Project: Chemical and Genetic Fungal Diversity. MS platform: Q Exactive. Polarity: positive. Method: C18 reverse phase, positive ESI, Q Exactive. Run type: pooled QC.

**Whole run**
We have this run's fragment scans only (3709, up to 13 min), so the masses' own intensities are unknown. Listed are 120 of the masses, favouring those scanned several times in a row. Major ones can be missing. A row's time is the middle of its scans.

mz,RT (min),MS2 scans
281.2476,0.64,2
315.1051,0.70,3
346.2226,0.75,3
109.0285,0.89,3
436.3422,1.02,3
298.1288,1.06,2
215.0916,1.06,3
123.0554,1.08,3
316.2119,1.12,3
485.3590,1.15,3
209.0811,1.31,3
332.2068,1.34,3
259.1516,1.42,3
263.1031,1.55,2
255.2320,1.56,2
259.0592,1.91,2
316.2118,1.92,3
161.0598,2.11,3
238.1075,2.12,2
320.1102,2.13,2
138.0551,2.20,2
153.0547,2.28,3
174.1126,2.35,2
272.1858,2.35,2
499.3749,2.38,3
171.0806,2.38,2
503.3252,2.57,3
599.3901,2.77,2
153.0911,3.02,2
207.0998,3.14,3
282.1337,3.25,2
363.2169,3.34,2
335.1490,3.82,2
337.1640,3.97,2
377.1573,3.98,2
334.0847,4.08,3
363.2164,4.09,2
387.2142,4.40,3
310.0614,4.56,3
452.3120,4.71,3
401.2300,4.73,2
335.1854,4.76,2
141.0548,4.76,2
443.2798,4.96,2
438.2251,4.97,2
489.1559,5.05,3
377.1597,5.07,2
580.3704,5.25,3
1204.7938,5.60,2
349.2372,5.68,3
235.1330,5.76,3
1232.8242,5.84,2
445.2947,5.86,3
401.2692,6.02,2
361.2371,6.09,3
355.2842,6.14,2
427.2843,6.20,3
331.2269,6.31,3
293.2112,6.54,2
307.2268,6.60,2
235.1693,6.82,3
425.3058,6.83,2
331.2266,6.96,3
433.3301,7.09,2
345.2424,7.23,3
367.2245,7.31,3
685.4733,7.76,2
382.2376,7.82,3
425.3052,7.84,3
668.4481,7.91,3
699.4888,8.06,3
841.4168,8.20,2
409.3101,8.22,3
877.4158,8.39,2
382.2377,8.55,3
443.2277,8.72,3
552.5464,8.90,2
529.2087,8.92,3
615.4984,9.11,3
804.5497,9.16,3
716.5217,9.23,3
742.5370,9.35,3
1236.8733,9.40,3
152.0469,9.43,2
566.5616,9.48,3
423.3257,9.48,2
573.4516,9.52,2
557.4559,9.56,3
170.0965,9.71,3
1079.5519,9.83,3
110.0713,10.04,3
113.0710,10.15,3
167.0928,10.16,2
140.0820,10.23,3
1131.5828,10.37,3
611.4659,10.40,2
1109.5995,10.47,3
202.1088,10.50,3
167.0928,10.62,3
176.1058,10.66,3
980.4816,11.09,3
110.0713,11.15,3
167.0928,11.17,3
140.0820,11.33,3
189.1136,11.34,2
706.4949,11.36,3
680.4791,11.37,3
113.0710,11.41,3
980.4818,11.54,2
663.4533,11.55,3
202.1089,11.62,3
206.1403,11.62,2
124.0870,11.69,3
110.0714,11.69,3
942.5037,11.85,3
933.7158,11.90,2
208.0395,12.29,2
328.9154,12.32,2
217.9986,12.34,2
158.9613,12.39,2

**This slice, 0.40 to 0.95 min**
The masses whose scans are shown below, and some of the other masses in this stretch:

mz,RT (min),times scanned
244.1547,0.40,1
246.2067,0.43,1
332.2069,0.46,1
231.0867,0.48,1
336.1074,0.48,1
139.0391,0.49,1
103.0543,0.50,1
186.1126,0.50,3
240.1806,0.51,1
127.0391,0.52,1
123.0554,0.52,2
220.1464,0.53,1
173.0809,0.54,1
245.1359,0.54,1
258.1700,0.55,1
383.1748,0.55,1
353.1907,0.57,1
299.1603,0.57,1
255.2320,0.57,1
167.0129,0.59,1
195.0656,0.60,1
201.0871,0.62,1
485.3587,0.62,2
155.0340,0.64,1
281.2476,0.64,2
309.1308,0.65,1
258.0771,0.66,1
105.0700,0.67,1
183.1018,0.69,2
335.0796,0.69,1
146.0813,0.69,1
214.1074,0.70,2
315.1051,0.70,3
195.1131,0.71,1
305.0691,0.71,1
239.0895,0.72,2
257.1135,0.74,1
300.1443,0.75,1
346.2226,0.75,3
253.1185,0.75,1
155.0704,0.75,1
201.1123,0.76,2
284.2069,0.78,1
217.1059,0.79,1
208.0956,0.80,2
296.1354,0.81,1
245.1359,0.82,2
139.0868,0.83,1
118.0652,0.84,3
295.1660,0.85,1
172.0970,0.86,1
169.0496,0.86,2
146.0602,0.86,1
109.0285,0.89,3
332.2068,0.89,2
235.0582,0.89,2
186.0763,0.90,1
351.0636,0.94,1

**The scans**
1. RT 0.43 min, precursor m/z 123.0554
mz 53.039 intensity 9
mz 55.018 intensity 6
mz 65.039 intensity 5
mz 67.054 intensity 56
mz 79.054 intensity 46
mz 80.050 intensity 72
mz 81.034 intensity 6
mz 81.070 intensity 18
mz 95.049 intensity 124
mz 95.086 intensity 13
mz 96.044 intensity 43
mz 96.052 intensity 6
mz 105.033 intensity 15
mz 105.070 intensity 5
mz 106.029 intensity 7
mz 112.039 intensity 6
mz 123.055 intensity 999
The ion is C6H7N2O+.

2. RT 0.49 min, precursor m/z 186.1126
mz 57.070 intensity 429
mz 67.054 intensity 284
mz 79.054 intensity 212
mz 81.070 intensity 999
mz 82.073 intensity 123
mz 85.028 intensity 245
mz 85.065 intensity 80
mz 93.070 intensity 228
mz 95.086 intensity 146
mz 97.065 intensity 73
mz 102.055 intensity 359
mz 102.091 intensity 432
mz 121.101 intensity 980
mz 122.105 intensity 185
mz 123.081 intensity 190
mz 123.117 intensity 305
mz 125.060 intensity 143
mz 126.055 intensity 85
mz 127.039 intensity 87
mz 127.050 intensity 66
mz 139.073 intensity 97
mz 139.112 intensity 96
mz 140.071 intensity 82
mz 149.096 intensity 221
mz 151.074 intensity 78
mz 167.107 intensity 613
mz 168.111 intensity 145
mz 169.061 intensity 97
C9H16NO3+; most likely C9H15NO3 as [M+H]+. No structure assigned. A better scan would help confirm this. Confidence 0.77.
Structure candidates for C9H15NO3 [M+H]+, most likely first: CC(=O)CC(=O)NC(=O)CC(C)C (in silico) 0.06; 2-methyl-N-(3-oxobutanoyl)butanamide, CCC(C)C(=O)NC(=O)CC(C)=O 0.05; N-(3-oxobutanoyl)pentanamide, CCCCC(=O)NC(=O)CC(C)=O 0.04; not listed 0.85
Annotated peaks: 57.070 C4H9+; 67.054 C5H7+; 79.054 C6H7+; 81.070 C6H9+; 85.028 C4H5O2+; 85.065 C5H9O+; 93.070 C7H9+ loss of C2H7NO3; 95.086 C7H11+ loss of C2H5NO3; 97.065 C6H9O+ loss of C3H7NO2; 102.055 C4H8NO2+ loss of C5H8O; 102.091 C5H12NO+ loss of C4H4O2; 123.081 C8H11O+ loss of CH5NO2; 125.060 C7H9O2+ loss of C2H7NO; 126.055 C6H8NO2+ loss of C3H8O; 127.039 C6H7O3+ loss of C3H9N; 140.071 C7H10NO2+ loss of C2H6O

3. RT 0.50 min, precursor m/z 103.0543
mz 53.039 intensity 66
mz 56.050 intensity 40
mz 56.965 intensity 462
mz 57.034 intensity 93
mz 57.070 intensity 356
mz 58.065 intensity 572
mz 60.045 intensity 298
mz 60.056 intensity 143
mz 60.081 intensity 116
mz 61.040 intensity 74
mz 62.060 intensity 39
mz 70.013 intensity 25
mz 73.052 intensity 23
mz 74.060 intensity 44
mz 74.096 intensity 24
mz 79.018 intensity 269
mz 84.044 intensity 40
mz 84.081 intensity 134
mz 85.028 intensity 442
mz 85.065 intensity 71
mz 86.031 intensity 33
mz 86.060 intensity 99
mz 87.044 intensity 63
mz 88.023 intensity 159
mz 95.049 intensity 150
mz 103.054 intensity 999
No confident formula. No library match.

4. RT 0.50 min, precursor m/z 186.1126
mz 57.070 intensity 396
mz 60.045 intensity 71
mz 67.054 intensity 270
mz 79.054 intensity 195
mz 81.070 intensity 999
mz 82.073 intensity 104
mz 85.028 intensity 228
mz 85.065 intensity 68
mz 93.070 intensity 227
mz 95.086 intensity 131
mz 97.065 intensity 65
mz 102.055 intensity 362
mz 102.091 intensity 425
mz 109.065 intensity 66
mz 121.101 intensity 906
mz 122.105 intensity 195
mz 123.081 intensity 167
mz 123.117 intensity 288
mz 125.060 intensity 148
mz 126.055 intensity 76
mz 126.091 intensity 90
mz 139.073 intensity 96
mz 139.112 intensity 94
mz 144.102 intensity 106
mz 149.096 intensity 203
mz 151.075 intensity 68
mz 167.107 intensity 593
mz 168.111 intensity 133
C9H16NO3+; most likely C9H15NO3 as [M+H]+. No structure assigned. A better scan would help confirm this. Confidence 0.72.
Annotated peaks: 57.070 C4H9+; 60.045 C2H6NO+; 67.054 C5H7+; 79.054 C6H7+; 81.070 C6H9+; 85.028 C4H5O2+; 85.065 C5H9O+; 93.070 C7H9+ loss of C2H7NO3; 95.086 C7H11+ loss of C2H5NO3; 97.065 C6H9O+ loss of C3H7NO2; 102.055 C4H8NO2+ loss of C5H8O; 102.091 C5H12NO+ loss of C4H4O2; 109.065 C7H9O+ loss of C2H7NO2; 123.081 C8H11O+ loss of CH5NO2; 125.060 C7H9O2+ loss of C2H7NO; 126.055 C6H8NO2+ loss of C3H8O; 126.091 C7H12NO+ loss of C2H4O2; 144.102 C7H14NO2+ loss of C2H2O; 151.075 C9H11O2+ loss of H2O + NH3

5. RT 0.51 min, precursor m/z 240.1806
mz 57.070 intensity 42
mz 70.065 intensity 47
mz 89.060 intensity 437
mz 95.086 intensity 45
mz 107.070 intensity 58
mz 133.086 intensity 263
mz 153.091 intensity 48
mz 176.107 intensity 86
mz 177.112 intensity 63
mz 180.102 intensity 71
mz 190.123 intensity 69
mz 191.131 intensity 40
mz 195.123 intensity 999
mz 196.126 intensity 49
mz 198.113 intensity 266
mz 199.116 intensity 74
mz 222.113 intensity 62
C10H26NO5+; most likely C10H22O5 as [M+NH4]+. No structure assigned. A better scan would help confirm this. Confidence 0.72.
Structure candidates for C10H22O5 [M+NH4]+, most likely first: 3,6,9,12-Tetraoxatetradecan-1-ol, CCOCCOCCOCCOCCO 0.14; not listed 0.86
Annotated peaks: 57.070 C4H9+; 89.060 C4H9O2+; 95.086 C7H11+; 107.070 C4H11O3+; 177.112 C8H17O4+; 195.123 C8H19O5+ loss of C2H7N

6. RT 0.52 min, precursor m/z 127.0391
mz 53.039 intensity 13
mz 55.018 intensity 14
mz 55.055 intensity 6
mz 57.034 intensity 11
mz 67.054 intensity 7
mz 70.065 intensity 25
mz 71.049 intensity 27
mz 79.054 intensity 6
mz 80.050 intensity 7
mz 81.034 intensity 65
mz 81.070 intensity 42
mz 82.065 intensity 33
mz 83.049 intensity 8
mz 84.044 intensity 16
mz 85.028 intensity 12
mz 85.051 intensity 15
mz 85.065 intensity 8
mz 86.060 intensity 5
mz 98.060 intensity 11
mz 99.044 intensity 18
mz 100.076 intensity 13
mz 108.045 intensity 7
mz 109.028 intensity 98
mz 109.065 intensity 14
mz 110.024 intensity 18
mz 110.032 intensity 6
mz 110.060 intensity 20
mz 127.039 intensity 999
Neutral losses: H2O to 109.028, CO to 99.044, CH2O2 to 81.034, C2H2O3 to 53.039. Small ions: 109.028 C6H5O2+, 99.044 C5H7O2+, 85.028 C4H5O2+, 83.049 C5H7O+, 81.034 C5H5O+, 79.054 C6H7+, 71.049 C4H7O+, 67.054 C5H7+, 57.034 C3H5O+, 55.055 C4H7+, 55.018 C3H3O+, 53.039 C4H5+. No confident formula. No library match.

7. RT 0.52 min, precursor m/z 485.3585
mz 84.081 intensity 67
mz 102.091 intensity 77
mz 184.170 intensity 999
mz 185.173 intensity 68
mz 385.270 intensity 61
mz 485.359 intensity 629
Ion formula probably C26H49N2O6+. Confidence 0.50.
Structure candidates for C26H48N2O6 [M+H]+, most likely first: CC1(C)CC(O)CC(C)(C)N1CCOC(=O)CCC(=O)OCCN1C(C)(C)CC(O)CC1(C)C (in silico) 0.16; not listed 0.84
Annotated peaks: 84.081 C5H10N+; 102.091 C5H12NO+; 184.170 C11H22NO+; 385.270 C20H37N2O5+; 485.359 precursor

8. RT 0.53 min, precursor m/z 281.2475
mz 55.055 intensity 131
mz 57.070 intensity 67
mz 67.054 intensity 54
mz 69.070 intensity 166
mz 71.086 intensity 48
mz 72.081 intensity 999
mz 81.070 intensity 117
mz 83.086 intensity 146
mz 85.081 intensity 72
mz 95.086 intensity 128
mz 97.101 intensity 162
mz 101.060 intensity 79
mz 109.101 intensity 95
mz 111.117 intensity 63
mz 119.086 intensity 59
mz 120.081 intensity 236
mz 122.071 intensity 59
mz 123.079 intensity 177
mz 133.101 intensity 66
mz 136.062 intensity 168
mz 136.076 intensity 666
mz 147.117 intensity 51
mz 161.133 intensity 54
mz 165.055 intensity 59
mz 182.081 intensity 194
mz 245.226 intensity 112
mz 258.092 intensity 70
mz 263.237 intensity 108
Neutral losses: H2O to 263.237, 2 H2O to 245.226. Small ions: 111.117 C8H15+, 109.101 C8H13+, 101.060 C5H9O2+, 97.101 C7H13+, 95.086 C7H11+, 83.086 C6H11+, 81.070 C6H9+, 72.081 C4H10N+, 69.070 C5H9+, 67.054 C5H7+, 57.070 C4H9+, 55.055 C4H7+. No confident formula. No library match.

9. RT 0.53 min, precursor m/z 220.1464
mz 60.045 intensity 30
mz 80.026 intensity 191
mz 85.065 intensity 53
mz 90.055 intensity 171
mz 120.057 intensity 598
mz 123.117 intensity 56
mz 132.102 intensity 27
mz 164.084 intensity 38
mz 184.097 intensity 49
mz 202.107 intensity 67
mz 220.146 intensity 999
C11H23ClNO+; most likely C11H22ClNO as [M+H]+. No structure assigned. Confidence 0.78.
Structure candidates for C11H22ClNO [M+H]+, most likely first: CC1(C)CC(O)CC(C)(C)N1CCCl (in silico) 0.18; not listed 0.82
Annotated peaks: 60.045 C2H6NO+; 80.026 C2H7ClN+; 85.065 C5H9O+; 120.057 C5H11ClN+; 123.117 C9H15+; 164.084 C7H15ClNO+ loss of C4H8; 220.146 precursor

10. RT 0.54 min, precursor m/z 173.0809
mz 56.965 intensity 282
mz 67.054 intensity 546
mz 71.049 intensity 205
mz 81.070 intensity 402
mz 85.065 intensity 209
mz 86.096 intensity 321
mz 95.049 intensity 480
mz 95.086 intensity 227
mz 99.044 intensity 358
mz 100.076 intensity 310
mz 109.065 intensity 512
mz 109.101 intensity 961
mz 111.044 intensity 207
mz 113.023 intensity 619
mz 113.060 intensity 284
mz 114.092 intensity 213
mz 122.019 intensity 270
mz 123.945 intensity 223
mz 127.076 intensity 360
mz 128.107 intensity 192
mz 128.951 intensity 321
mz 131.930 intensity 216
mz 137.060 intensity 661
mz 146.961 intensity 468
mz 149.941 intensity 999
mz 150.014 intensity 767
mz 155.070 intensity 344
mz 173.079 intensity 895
Neutral losses: H2O to 155.070, 2 H2O to 137.060, CH2O2 to 127.076, CH2O2 + H2O to 109.065. Small ions: 155.070 C8H11O3+, 127.076 C7H11O2+, 113.060 C6H9O2+, 113.023 C5H5O3+, 111.044 C6H7O2+, 109.065 C7H9O+, 100.076 C5H10NO+, 99.044 C5H7O2+, 95.086 C7H11+, 95.049 C6H7O+, 85.065 C5H9O+, 81.070 C6H9+, 71.049 C4H7O+, 67.054 C5H7+. No confident formula. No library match.

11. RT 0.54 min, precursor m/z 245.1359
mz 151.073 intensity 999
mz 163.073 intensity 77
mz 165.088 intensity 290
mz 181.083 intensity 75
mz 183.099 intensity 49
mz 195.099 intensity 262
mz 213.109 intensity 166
Comes out with scan 5, and together they fit one molecule, C10H22O5, as [M+NH4]+ there and [M+Na]+ here. From this scan alone: Ion formula probably C8H17N6O3+. A better scan would help confirm this. Confidence 0.68.
Structure candidates for C8H16N6O3 [M+H]+, most likely first: COCNc1nc(NCO)nc(NCOC)n1 0.25; COCN(COC)c1nc(N)nc(NCO)n1 0.11; not listed 0.64
Annotated peaks: 163.073 C6H7N6+; 165.088 C6H9N6+; 181.083 C6H9N6O+; 183.099 C6H11N6O+ loss of C2H6O2; 195.099 C7H11N6O+; 213.109 C7H13N6O2+ loss of CH4O

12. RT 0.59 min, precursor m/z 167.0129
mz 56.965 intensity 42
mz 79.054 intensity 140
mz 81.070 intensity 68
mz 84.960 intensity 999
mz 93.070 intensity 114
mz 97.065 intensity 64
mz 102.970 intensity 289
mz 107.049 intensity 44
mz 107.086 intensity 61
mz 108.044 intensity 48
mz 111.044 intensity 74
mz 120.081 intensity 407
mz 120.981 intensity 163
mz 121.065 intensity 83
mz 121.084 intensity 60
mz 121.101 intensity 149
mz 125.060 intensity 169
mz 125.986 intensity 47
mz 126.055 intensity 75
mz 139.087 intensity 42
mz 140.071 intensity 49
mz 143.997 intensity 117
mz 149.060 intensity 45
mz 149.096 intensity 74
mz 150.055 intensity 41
Likely calcium adduct ion: CaC5H7N2O2+. A better scan would help confirm this. Confidence 0.84.

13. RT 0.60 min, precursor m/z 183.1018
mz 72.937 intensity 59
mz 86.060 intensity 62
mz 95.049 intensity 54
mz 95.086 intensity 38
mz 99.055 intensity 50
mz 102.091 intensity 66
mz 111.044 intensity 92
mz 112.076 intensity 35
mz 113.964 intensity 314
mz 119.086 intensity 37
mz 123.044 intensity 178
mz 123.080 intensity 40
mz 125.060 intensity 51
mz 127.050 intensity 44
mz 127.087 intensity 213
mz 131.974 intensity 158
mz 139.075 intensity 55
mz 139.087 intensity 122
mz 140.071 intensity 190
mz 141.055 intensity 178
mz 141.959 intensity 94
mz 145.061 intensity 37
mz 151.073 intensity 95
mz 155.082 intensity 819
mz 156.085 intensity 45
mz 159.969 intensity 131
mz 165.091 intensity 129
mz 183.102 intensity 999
C10H15O3+; most likely C10H14O3 as [M+H]+. No structure assigned. Much of the strong signal is not assigned to this ion.

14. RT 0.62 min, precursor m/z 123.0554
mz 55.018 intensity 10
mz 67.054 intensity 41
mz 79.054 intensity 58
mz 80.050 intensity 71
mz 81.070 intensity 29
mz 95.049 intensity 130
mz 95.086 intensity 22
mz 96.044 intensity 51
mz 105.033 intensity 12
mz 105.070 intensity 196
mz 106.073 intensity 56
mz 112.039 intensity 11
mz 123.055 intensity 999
The ion is C6H7N2O+.

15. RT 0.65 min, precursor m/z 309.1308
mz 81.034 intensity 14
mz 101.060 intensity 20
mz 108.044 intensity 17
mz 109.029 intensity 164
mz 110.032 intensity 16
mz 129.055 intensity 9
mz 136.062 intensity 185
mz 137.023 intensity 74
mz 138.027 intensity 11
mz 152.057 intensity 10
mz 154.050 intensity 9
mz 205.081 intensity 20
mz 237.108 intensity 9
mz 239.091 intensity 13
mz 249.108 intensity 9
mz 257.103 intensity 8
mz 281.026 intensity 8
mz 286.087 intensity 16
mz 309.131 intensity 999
Ion formula probably C12H17N6O4+. A better scan would help confirm this. Confidence 0.74.
Structure candidates for C12H16N6O4 [M+H]+, most likely first: NECA, CCNC(=O)C1OC(n2cnc3c(N)ncnc32)C(O)C1O 0.17; not listed 0.83
Annotated peaks: 81.034 C5H5O+; 101.060 C5H9O2+; 108.044 C6H6NO+; 109.029 C6H5O2+; 129.055 C6H9O3+; 136.062 C5H6N5+; 137.023 C7H5O3+; 152.057 C5H6N5O+; 154.050 C7H8NO3+; 309.131 precursor

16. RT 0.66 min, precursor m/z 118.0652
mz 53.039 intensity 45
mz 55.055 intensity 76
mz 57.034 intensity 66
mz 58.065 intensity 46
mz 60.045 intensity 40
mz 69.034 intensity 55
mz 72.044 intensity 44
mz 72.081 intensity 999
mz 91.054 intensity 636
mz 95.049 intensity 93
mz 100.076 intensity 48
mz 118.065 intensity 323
Ion formula probably C8H8N+.

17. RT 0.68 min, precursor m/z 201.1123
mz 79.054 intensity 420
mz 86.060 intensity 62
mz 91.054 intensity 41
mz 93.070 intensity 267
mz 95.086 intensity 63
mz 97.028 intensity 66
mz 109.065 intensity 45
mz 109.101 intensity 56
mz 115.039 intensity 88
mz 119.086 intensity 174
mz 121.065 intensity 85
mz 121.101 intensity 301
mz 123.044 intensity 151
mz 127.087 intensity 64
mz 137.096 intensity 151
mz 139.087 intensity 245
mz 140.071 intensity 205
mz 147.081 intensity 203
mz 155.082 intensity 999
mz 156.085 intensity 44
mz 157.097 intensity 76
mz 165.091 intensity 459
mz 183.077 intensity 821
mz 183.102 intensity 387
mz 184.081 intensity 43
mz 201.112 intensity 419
C10H17O4+; most likely C10H16O4 as [M+H]+. No structure assigned. Confidence 0.88.
Annotated peaks: 79.054 C6H7+; 91.054 C7H7+; 93.070 C7H9+; 95.086 C7H11+; 97.028 C5H5O2+; 109.065 C7H9O+ loss of C3H8O3; 109.101 C8H13+ loss of C2H4O4; 115.039 C5H7O3+ loss of C5H10O; 119.086 C9H11+; 121.065 C8H9O+; 121.101 C9H13+ loss of CH4O4; 123.044 C7H7O2+; 137.096 C9H13O+ loss of CH2O2 + H2O; 147.081 C10H11O+ loss of 3 H2O; 165.091 C10H13O2+ loss of 2 H2O; 183.102 C10H15O3+ loss of H2O; 201.112 precursor

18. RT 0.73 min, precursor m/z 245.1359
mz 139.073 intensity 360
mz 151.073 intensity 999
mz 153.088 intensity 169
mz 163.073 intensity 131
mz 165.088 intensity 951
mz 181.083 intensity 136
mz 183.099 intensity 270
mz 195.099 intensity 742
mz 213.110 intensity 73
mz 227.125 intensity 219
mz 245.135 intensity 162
Ion formula probably C8H17N6O3+. Confidence 0.70.
Annotated peaks: 163.073 C6H7N6+; 165.088 C6H9N6+; 181.083 C6H9N6O+; 183.099 C6H11N6O+ loss of C2H6O2; 195.099 C7H11N6O+; 213.110 C7H13N6O2+ loss of CH4O; 227.125 C8H15N6O2+ loss of H2O; 245.135 precursor

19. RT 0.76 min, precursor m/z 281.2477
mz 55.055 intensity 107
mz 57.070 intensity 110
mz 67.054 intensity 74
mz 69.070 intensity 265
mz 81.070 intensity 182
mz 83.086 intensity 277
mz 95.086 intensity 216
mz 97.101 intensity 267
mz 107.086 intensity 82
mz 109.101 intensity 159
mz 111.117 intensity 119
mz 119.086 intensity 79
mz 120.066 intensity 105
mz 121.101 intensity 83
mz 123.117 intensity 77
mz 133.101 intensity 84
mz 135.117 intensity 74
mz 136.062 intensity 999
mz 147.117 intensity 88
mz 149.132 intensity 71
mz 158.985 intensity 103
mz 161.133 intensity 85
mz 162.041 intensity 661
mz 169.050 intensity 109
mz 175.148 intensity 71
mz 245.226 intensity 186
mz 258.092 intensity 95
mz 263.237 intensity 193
The ion is C18H33O2+. Confidence 1.00.
Annotated peaks: 55.055 C4H7+; 57.070 C4H9+; 67.054 C5H7+; 69.070 C5H9+; 81.070 C6H9+; 83.086 C6H11+; 95.086 C7H11+; 97.101 C7H13+; 107.086 C8H11+; 109.101 C8H13+; 111.117 C8H15+; 119.086 C9H11+; 121.101 C9H13+; 123.117 C9H15+; 133.101 C10H13+; 135.117 C10H15+; 147.117 C11H15+; 149.132 C11H17+; 245.226 C18H29+ loss of 2 H2O; 263.237 C18H31O+ loss of H2O

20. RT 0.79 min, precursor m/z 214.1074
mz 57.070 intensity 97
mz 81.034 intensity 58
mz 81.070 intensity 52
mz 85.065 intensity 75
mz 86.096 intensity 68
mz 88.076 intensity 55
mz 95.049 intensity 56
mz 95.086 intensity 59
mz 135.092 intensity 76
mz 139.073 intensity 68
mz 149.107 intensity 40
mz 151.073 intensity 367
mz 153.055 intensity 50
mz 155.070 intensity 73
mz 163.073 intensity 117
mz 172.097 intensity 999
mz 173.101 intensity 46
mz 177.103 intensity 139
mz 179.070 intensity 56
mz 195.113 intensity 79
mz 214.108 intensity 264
C10H16NO4+; most likely C10H15NO4 as [M+H]+. No structure assigned. Confidence 0.83.
Annotated peaks: 57.070 C4H9+; 81.034 C5H5O+; 81.070 C6H9+; 85.065 C5H9O+; 86.096 C5H12N+; 88.076 C4H10NO+; 95.049 C6H7O+; 95.086 C7H11+; 153.055 C8H9O3+ loss of C2H7NO; 155.070 C8H11O3+ loss of C2H5NO; 172.097 C8H14NO3+ loss of C2H2O; 179.070 C10H11O3+ loss of H2O + NH3; 214.108 precursor

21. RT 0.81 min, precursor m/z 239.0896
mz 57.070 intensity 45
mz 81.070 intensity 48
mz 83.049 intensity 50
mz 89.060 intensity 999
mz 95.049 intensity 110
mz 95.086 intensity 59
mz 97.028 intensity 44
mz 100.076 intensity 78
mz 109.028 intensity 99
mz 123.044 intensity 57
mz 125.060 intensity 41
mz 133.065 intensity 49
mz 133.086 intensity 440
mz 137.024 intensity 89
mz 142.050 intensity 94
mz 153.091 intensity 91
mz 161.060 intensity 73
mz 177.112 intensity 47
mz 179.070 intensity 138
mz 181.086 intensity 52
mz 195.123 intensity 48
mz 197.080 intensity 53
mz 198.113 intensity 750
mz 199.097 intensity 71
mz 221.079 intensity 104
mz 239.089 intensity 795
C10H16NaO5+; most likely C10H16O5 as [M+Na]+. No structure assigned. Another ion of the same compound would help confirm this. Confidence 0.72.
Annotated peaks: 57.070 C4H9+; 81.070 C6H9+; 83.049 C5H7O+; 89.060 C4H9O2+; 95.049 C6H7O+; 95.086 C7H11+; 97.028 C5H5O2+; 109.028 C6H5O2+; 123.044 C7H7O2+; 125.060 C7H9O2+; 133.065 C9H9O+; 133.086 C6H13O3+; 137.024 C7H5O3+; 153.091 C9H13O2+ loss of CH3NaO3; 161.060 C10H9O2+; 179.070 C10H11O3+; 181.086 C10H13O3+; 197.080 C10H13O4+; 199.097 C10H15O4+ loss of HNaO; 221.079 C10H14NaO4+ loss of H2O; 239.089 precursor

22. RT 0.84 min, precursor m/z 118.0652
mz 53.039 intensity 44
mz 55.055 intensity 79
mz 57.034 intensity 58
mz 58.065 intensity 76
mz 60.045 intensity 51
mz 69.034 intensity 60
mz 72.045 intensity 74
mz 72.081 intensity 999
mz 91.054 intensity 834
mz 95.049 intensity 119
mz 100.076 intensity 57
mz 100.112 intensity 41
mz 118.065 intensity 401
Ion formula probably C8H8N+.

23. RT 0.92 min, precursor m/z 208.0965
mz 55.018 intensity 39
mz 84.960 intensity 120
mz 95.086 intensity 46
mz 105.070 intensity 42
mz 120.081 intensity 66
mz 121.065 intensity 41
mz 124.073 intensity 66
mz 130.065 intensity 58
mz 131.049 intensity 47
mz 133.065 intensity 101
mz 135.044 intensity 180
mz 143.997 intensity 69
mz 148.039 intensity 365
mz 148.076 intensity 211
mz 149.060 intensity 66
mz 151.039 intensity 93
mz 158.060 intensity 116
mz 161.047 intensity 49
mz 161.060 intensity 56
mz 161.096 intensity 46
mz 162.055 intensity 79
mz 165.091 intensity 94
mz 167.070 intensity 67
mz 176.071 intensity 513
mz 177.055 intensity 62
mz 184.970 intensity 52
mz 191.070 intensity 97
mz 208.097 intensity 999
C11H14NO3+; most likely C11H13NO3 as [M+H]+. No structure assigned. Confidence 0.78.
Annotated peaks: 55.018 C3H3O+; 95.086 C7H11+; 105.070 C8H9+; 120.081 C8H10N+ loss of C3H4O3; 121.065 C8H9O+ loss of C3H5NO2; 130.065 C9H8N+ loss of C2H6O3; 131.049 C9H7O+ loss of C2H7NO2; 133.065 C9H9O+ loss of C2H5NO2; 135.044 C8H7O2+ loss of C3H7NO; 148.039 C8H6NO2+ loss of C3H8O; 148.076 C9H10NO+ loss of C2H4O2; 149.060 C9H9O2+ loss of C2H5NO; 151.039 C8H7O3+ loss of C3H7N; 158.060 C10H8NO+; 161.060 C10H9O2+ loss of CH5NO; 162.055 C9H8NO2+ loss of C2H6O; 165.091 C10H13O2+ loss of HNCO; 167.070 C9H11O3+ loss of C2H3N; 176.071 C10H10NO2+ loss of CH4O; 177.055 C10H9O3+ loss of CH5N; 191.070 C11H11O3+ loss of NH3; 208.097 precursor

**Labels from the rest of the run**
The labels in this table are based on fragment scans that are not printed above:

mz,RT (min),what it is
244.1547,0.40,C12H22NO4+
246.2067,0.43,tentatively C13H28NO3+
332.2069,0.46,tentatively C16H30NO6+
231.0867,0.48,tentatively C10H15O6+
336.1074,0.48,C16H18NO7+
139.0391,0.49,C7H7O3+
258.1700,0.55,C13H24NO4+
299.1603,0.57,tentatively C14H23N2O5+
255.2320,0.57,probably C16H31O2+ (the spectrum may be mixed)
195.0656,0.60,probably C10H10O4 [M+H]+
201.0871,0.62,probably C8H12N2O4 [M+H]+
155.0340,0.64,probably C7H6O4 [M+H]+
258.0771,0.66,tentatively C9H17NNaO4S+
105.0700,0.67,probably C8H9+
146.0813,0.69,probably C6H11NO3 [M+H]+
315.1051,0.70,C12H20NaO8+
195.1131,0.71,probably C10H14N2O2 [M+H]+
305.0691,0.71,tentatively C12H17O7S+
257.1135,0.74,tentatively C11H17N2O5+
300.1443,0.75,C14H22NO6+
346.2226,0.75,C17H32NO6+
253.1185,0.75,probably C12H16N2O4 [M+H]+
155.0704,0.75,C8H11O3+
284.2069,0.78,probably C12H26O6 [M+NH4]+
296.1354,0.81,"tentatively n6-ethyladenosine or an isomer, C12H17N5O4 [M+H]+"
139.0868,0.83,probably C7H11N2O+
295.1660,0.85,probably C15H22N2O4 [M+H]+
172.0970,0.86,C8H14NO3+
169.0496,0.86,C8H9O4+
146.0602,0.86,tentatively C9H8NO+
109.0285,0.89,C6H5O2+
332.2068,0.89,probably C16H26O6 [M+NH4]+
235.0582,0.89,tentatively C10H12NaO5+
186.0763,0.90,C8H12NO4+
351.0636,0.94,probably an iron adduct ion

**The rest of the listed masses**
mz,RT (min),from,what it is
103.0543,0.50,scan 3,not assigned
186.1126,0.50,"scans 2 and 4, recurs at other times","probably C9H15NO3 [M+H]+ (perhaps background, or a peak's tail)"
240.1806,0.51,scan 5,probably C10H22O5 [M+NH4]+
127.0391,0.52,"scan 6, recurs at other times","not assigned (perhaps background, or a peak's tail)"
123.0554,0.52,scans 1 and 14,probably C6H7N2O+
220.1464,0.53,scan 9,probably C11H22ClNO [M+H]+
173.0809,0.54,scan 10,not assigned
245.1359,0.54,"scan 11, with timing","tentatively C8H17N6O3+, though it may just be [M+Na]+ of the molecule that gives 240.1806 (C10H22O5)"
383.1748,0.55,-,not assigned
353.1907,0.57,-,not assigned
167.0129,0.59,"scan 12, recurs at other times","probably a calcium adduct ion (perhaps background, or a peak's tail)"
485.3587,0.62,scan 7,tentatively C26H49N2O6+
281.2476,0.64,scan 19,C18H33O2+
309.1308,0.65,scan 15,tentatively C12H17N6O4+
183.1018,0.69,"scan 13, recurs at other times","probably C10H14O3 [M+H]+ (the spectrum may be mixed) (perhaps background, or a peak's tail)"
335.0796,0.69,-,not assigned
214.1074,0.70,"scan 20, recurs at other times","probably C10H15NO4 [M+H]+ (perhaps background, or a peak's tail)"
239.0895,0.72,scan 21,probably C10H16O5 [M+Na]+
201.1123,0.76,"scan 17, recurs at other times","probably C10H16O4 [M+H]+ (perhaps background, or a peak's tail)"
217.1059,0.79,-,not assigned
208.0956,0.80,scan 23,probably C11H13NO3 [M+H]+
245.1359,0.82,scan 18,tentatively C8H17N6O3+
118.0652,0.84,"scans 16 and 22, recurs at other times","tentatively C8H8N+ (perhaps background, or a peak's tail)"